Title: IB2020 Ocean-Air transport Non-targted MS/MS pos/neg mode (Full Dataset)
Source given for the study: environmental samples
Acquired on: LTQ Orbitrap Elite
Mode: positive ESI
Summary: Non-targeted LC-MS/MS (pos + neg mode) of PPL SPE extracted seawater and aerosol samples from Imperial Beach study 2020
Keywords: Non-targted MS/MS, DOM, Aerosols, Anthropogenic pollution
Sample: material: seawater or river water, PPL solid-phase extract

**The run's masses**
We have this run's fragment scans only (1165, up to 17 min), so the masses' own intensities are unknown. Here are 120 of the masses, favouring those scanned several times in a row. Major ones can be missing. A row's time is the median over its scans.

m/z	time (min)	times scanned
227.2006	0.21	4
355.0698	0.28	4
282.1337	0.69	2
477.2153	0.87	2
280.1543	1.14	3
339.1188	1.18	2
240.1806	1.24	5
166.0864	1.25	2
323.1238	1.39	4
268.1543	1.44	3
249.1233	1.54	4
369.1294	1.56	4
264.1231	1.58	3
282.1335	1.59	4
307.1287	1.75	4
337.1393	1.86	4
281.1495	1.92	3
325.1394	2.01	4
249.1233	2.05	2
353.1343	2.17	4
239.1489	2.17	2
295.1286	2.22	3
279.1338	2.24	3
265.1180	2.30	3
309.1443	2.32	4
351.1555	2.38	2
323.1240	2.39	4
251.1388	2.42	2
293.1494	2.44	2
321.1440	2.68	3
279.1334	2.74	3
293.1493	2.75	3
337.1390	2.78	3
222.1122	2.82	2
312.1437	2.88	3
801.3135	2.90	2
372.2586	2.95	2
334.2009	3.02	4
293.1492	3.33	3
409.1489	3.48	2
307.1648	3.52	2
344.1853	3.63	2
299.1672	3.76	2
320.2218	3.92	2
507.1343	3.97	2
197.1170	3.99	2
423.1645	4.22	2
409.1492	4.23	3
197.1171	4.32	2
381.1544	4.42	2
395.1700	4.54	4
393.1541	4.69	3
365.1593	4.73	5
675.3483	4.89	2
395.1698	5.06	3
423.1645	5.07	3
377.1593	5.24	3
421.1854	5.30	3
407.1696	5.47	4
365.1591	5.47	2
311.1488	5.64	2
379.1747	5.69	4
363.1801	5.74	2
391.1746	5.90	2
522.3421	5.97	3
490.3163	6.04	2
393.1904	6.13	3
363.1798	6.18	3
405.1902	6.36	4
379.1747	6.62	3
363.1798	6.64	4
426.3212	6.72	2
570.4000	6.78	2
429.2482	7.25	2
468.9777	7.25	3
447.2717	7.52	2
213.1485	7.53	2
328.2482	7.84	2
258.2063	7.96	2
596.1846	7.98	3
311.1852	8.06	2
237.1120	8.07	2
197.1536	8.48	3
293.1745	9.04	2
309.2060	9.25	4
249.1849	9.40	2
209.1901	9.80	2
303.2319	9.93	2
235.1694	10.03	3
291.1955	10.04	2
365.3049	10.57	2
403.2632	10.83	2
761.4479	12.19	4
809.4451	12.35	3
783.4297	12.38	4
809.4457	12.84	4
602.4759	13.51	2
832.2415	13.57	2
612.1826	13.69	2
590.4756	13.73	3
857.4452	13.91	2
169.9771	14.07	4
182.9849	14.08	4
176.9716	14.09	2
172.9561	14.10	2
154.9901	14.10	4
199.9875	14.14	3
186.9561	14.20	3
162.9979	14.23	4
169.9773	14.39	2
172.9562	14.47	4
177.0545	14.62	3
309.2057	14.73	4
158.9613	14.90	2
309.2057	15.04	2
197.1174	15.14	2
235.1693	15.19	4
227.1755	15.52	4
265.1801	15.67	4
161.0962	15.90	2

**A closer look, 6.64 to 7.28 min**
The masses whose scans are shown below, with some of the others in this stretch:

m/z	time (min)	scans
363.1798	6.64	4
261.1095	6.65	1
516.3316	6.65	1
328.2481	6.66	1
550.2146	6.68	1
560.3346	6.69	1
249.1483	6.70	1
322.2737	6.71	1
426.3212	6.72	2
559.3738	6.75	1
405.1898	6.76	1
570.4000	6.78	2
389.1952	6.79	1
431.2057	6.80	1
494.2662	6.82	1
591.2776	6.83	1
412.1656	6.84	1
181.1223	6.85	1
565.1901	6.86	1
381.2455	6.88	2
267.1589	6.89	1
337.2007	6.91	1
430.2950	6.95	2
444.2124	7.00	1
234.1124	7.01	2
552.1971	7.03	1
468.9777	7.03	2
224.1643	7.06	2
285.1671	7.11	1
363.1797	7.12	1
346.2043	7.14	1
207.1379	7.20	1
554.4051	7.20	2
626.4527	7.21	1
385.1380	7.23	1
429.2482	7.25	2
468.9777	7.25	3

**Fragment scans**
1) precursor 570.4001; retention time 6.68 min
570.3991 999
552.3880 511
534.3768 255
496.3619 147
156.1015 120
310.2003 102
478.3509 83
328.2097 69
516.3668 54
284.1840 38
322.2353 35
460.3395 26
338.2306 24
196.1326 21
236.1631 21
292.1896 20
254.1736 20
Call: Likely formula C31H55NO8 ([M+H]+, ion C31H56NO8+).
Assigned peaks:
156.1015 = C8H14NO2+
196.1326 = C11H18NO2+
236.1631 = C14H22NO2+
254.1736 = C14H24NO3+
284.1840 = C15H26NO4+
292.1896 = C17H26NO3+
310.2003 = C17H28NO4+
322.2353 = C19H32NO3+
328.2097 = C17H30NO5+
338.2306 = C19H32NO4+
460.3395 = C28H46NO4+
478.3509 = C28H48NO5+
496.3619 = C28H50NO6+
516.3668 = C31H50NO5+
534.3768 = C31H52NO6+
552.3880 = C31H54NO7+
570.3991 = C31H56NO8+ precursor

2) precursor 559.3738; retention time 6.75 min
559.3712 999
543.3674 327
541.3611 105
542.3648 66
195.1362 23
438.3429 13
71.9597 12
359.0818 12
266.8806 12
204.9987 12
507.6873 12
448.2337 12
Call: Best ion formula, uncertain: C32H51N2O6+. This scan alone may not settle the call.

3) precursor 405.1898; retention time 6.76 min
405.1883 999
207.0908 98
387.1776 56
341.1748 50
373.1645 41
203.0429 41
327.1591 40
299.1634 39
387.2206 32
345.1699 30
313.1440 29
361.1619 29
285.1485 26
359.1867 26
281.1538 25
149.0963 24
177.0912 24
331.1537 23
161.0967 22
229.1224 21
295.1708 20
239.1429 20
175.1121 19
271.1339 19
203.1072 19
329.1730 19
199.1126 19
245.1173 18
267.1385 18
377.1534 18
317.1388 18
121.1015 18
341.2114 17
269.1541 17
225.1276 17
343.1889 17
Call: The ion is C22H29O7+. This scan alone may not settle the call.
Assigned peaks:
121.1015 = C9H13+
149.0963 = C10H13O+
161.0967 = C11H13O+
175.1121 = C12H15O+
177.0912 = C11H13O2+
203.1072 = C13H15O2+
225.1276 = C16H17O+
229.1224 = C15H17O2+
239.1429 = C17H19O+
245.1173 = C15H17O3+
267.1385 = C18H19O2+
269.1541 = C18H21O2+
271.1339 = C17H19O3+
281.1538 = C19H21O2+
285.1485 = C18H21O3+
299.1634 = C19H23O3+
313.1440 = C19H21O4+
317.1388 = C18H21O5+
327.1591 = C20H23O4+
329.1730 = C20H25O4+
331.1537 = C19H23O5+
341.1748 = C21H25O4+
343.1889 = C21H27O4+
345.1699 = C20H25O5+
359.1867 = C21H27O5+
361.1619 = C20H25O6+
373.1645 = C21H25O6+
387.1776 = C22H27O6+
405.1883 = C22H29O7+ precursor

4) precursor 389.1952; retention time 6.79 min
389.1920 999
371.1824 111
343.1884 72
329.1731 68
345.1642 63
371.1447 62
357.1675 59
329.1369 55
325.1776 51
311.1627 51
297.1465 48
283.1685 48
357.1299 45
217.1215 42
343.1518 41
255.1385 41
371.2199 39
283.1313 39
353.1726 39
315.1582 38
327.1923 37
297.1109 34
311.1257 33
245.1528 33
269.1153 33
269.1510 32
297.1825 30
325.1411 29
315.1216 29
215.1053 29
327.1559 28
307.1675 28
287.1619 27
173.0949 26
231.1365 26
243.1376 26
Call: Likely formula C22H28O6 ([M+H]+, ion C22H29O6+).
Possible structures for C22H28O6 [M+H]+ (probability):
0.44 Quassin, COC1=CC(C)C2CC3OC(=O)CC4C(C)=C(OC)C(=O)C(C2(C)C1=O)C34C
0.12 CCOC1C2=C(C(=O)C(=O)C(C(C)C)=C2O)C23CCCC(C)(C)C2C1OC3=O
0.11 COC1=CC(C)C2CC3OC(=O)C=C4C(C)C5OCOC5C(C43C)C2(C)C1=O
0.33 none of these
Assigned peaks:
173.0949 = C12H13O+
215.1053 = C14H15O2+
217.1215 = C14H17O2+
231.1365 = C15H19O2+
243.1376 = C16H19O2+
245.1528 = C16H21O2+
255.1385 = C17H19O2+
269.1153 = C17H17O3+
269.1510 = C18H21O2+
283.1313 = C18H19O3+
283.1685 = C19H23O2+
287.1619 = C18H23O3+
297.1465 = C19H21O3+
297.1825 = C20H25O2+
307.1675 = C21H23O2+
311.1257 = C19H19O4+
311.1627 = C20H23O3+
315.1216 = C18H19O5+
315.1582 = C19H23O4+
325.1411 = C20H21O4+
325.1776 = C21H25O3+
327.1559 = C20H23O4+
327.1923 = C21H27O3+
329.1369 = C19H21O5+
329.1731 = C20H25O4+
343.1518 = C20H23O5+
343.1884 = C21H27O4+
353.1726 = C22H25O4+
357.1675 = C21H25O5+
371.1824 = C22H27O5+
389.1920 = C22H29O6+ precursor

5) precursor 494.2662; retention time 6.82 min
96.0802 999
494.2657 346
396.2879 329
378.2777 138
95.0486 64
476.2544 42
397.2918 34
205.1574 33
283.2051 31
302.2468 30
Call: Ranked ion formulas (unconfirmed): C26H41NO6P+ 0.79. The first would be C26H40NO6P as [M+H]+. If C26H41NO6P+: fragments: 476.2544 C26H39NO5P+, 396.2879 C26H38NO2+, 96.0802 C6H10N+, 95.0486 C6H7O+. Neutral losses: H3PO4 to 396.2879.

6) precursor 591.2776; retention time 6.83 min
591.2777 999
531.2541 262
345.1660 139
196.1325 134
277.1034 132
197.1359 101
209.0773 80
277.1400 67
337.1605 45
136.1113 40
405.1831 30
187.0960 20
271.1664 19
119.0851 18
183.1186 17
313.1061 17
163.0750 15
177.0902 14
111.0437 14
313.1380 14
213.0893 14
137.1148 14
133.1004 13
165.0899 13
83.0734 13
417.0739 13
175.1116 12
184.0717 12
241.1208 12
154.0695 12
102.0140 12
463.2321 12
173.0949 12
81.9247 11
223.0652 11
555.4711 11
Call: Neutral losses: C2H4O2 to 531.2541. Small ions: 136.1113 C9H14N+, 133.1004 C10H13+, 119.0851 C9H11+.

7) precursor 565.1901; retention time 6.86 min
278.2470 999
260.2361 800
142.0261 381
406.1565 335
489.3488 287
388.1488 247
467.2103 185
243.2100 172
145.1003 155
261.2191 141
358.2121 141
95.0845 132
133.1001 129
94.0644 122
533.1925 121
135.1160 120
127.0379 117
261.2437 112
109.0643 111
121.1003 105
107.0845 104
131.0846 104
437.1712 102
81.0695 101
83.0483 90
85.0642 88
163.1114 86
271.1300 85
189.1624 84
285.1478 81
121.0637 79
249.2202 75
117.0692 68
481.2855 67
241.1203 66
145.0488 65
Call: Neutral losses: H3PO4 to 467.2103. Small ions: 145.1003 C11H13+, 135.1160 C10H15+, 131.0846 C10H11+, 121.1003 C9H13+, 117.0692 C9H9+, 94.0644 C6H8N+, 81.0695 C6H9+.

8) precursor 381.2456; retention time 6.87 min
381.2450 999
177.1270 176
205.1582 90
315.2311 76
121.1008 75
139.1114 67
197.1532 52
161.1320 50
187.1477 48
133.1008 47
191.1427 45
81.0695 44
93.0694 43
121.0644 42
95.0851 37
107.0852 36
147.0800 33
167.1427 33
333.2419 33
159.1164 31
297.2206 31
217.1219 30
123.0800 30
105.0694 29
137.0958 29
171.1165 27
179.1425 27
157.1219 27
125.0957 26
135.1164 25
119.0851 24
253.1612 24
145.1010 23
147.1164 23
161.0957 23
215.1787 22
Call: Ranked ion formulas (unconfirmed): C22H37O3S+ 0.62. If C22H37O3S+: peaks explained: 315.2311 C21H31O2+, 297.2206 C21H29O+, 253.1612 C15H25OS+, 217.1219 C14H17O2+, 215.1787 C16H23+, 205.1582 C14H21O+, 197.1532 C12H21O2+, 191.1427 C13H19O+, 187.1477 C14H19+, 179.1425 C12H19O+, 177.1270 C12H17O+, 171.1165 C13H15+, 167.1427 C11H19O+, 161.1320 C12H17+, 161.0957 C11H13O+, 159.1164 C12H15+, 157.1219 C9H17O2+, 147.1164 C11H15+, 147.0800 C10H11O+, 145.1010 C11H13+, 139.1114 C9H15O+, 137.0958 C9H13O+, 135.1164 C10H15+, 133.1008 C10H13+, 125.0957 C8H13O+, 123.0800 C8H11O+, 121.1008 C9H13+, 121.0644 C8H9O+, 119.0851 C9H11+, 107.0852 C8H11+, 105.0694 C8H9+, 95.0851 C7H11+, 93.0694 C7H9+, 81.0695 C6H9+. Neutral losses: CH4S to 333.2419.

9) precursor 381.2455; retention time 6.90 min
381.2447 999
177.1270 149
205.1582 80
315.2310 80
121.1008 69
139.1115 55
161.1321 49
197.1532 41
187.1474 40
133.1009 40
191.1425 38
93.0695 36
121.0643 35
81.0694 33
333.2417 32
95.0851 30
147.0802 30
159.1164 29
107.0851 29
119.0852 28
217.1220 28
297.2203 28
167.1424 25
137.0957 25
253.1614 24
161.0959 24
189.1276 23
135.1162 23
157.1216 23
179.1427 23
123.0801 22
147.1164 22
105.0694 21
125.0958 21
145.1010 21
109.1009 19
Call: Ranked ion formulas (unconfirmed): C22H37O3S+ 0.62. If C22H37O3S+: fragment formulas: 333.2417 C21H33O3+, 315.2310 C21H31O2+, 297.2203 C21H29O+, 253.1614 C15H25OS+, 217.1220 C14H17O2+, 205.1582 C14H21O+, 197.1532 C12H21O2+, 191.1425 C13H19O+, 189.1276 C13H17O+, 187.1474 C14H19+, 179.1427 C12H19O+, 177.1270 C12H17O+, 167.1424 C11H19O+, 161.1321 C12H17+, 161.0959 C11H13O+, 159.1164 C12H15+, 157.1216 C9H17O2+, 147.1164 C11H15+, 147.0802 C10H11O+, 145.1010 C11H13+, 139.1115 C9H15O+, 137.0957 C9H13O+, 135.1162 C10H15+, 133.1009 C10H13+, 125.0958 C8H13O+, 123.0801 C8H11O+, 121.1008 C9H13+, 121.0643 C8H9O+, 119.0852 C9H11+, 109.1009 C8H13+, 107.0851 C8H11+, 105.0694 C8H9+, 95.0851 C7H11+, 93.0695 C7H9+, 81.0694 C6H9+. Neutral losses: CH4S to 333.2417.

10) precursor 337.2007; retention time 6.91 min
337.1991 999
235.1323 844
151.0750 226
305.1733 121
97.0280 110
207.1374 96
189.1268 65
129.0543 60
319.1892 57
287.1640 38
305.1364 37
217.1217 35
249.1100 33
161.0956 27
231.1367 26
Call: Likely formula C19H28O5 ([M+H]+, ion C19H29O5+).
Assigned peaks:
97.0280 = C5H5O2+
129.0543 = C6H9O3+
151.0750 = C9H11O2+
189.1268 = C13H17O+
207.1374 = C13H19O2+
217.1217 = C14H17O2+
235.1323 = C14H19O3+
287.1640 = C18H23O3+
305.1733 = C18H25O4+
319.1892 = C19H27O4+
337.1991 = C19H29O5+ precursor

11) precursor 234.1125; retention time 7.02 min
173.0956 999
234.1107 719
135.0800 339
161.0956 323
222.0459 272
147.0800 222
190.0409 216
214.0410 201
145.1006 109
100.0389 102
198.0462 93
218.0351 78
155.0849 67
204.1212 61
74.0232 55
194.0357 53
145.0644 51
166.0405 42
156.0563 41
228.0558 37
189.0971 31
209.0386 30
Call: Likely formula C13H15NO3 ([M+H]+, ion C13H16NO3+). Likely class: Phenol ethers.
Assigned peaks:
74.0232 = C2H4NO2+
100.0389 = C4H6NO2+
135.0800 = C9H11O+
145.0644 = C10H9O+
145.1006 = C11H13+
147.0800 = C10H11O+
155.0849 = C12H11+
161.0956 = C11H13O+
173.0956 = C12H13O+
234.1107 = C13H16NO3+ precursor

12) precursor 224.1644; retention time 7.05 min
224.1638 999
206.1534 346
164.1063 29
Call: Likely formula C13H21NO2 ([M+H]+, ion C13H22NO2+).
Assigned peaks:
164.1063 = C10H14NO+
206.1534 = C13H20NO+
224.1638 = C13H22NO2+ precursor

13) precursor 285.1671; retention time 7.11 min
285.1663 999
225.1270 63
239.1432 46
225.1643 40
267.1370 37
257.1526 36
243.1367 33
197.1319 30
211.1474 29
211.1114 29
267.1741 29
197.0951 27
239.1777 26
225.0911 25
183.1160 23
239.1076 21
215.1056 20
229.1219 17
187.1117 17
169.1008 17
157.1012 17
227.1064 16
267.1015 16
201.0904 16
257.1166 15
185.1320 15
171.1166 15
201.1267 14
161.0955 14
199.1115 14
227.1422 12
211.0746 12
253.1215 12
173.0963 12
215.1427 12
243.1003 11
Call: Likely calcium adduct ion: CaC10H28N3O2Na+.

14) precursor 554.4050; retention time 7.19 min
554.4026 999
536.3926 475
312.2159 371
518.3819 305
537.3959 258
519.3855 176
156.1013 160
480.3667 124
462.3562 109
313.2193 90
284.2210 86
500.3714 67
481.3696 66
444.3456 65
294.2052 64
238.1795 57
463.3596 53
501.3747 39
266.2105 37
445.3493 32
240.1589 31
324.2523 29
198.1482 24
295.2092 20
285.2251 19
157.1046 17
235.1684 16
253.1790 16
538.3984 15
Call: Likely formula C31H55NO7 ([M+H]+, ion C31H56NO7+).
Assigned peaks:
156.1013 = C8H14NO2+
198.1482 = C11H20NO2+
238.1795 = C14H24NO2+
240.1589 = C13H22NO3+
266.2105 = C16H28NO2+
284.2210 = C16H30NO3+
294.2052 = C17H28NO3+
312.2159 = C17H30NO4+
324.2523 = C19H34NO3+
444.3456 = C28H46NO3+
462.3562 = C28H48NO4+
480.3667 = C28H50NO5+
500.3714 = C31H50NO4+
501.3747 = C28H53O7+
518.3819 = C31H52NO5+
536.3926 = C31H54NO6+
554.4026 = C31H56NO7+ precursor

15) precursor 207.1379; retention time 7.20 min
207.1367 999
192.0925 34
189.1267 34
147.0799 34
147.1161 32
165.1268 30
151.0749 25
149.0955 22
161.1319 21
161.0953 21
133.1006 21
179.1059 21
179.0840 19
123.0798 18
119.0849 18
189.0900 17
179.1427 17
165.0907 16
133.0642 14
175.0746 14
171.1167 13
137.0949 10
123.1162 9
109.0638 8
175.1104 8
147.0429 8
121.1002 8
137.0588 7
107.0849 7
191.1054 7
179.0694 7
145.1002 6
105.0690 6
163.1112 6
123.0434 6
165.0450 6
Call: The ion is C13H19O2+.
Assigned peaks:
105.0690 = C8H9+
107.0849 = C8H11+
109.0638 = C7H9O+
119.0849 = C9H11+
121.1002 = C9H13+
123.0434 = C7H7O2+
123.0798 = C8H11O+
123.1162 = C9H15+
133.0642 = C9H9O+
133.1006 = C10H13+
137.0588 = C8H9O2+
137.0949 = C9H13O+
145.1002 = C11H13+
147.0799 = C10H11O+
147.1161 = C11H15+
149.0955 = C10H13O+
151.0749 = C9H11O2+
161.0953 = C11H13O+
161.1319 = C12H17+
163.1112 = C11H15O+
165.0907 = C10H13O2+
165.1268 = C11H17O+
171.1167 = C13H15+
175.1104 = C12H15O+
179.1059 = C11H15O2+
179.1427 = C12H19O+
189.1267 = C13H17O+
191.1054 = C12H15O2+
207.1367 = C13H19O2+ precursor

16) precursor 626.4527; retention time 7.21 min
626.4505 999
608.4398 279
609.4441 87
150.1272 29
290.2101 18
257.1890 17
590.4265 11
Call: Best ion formula, uncertain: C37H60N3O5+.
Assigned peaks:
150.1272 = C10H16N+
257.1890 = C18H25O+
290.2101 = C18H28NO2+
608.4398 = C37H58N3O4+
626.4505 = C37H60N3O5+ precursor

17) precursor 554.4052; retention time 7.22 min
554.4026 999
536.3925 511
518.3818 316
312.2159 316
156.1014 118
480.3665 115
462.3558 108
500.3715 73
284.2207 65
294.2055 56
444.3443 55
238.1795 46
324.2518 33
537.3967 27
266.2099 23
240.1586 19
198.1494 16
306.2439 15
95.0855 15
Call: Likely formula C31H55NO7 ([M+H]+, ion C31H56NO7+).
Assigned peaks:
156.1014 = C8H14NO2+
238.1795 = C14H24NO2+
266.2099 = C16H28NO2+
284.2207 = C16H30NO3+
294.2055 = C17H28NO3+
312.2159 = C17H30NO4+
324.2518 = C19H34NO3+
444.3443 = C28H46NO3+
462.3558 = C28H48NO4+
480.3665 = C28H50NO5+
500.3715 = C31H50NO4+
518.3818 = C31H52NO5+
536.3925 = C31H54NO6+
554.4026 = C31H56NO7+ precursor

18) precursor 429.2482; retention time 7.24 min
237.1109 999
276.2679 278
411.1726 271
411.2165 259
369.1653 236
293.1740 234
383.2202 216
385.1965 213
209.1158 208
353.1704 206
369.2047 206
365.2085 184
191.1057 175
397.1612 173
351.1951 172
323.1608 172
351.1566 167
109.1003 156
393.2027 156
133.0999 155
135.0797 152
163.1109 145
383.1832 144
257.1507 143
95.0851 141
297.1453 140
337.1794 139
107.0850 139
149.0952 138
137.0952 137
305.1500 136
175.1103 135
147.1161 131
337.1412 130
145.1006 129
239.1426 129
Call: Best ion formula, uncertain: C22H37O8+. This scan alone may not settle the call.

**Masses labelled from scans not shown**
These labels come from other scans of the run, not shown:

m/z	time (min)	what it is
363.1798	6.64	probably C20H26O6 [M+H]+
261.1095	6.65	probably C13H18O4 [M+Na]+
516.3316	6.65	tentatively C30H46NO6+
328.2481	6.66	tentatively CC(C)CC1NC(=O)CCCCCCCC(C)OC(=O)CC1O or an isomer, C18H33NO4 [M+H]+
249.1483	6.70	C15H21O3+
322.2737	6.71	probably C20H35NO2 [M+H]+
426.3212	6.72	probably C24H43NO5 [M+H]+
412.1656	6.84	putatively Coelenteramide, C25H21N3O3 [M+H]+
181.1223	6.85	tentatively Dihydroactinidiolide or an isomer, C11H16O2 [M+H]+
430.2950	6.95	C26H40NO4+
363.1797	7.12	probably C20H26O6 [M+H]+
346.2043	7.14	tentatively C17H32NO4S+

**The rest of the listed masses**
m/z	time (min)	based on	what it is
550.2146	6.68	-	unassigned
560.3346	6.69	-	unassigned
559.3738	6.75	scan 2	tentatively C32H51N2O6+
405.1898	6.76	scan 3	probably C22H29O7+
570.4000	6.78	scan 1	probably C31H55NO8 [M+H]+
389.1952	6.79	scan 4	probably C22H28O6 [M+H]+
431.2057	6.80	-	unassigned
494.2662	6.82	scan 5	unassigned
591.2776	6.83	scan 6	unassigned
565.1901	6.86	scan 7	unassigned
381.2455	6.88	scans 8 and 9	unassigned
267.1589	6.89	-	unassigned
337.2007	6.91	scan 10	probably C19H28O5 [M+H]+
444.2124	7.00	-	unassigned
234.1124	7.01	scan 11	probably C13H15NO3 [M+H]+
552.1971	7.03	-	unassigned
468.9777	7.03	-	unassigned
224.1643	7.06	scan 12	probably C13H21NO2 [M+H]+
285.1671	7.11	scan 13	probably a calcium adduct ion
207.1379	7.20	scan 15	C13H19O2+
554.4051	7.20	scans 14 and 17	probably C31H55NO7 [M+H]+
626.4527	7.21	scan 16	tentatively C37H60N3O5+
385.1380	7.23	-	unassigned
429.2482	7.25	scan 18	tentatively C22H37O8+
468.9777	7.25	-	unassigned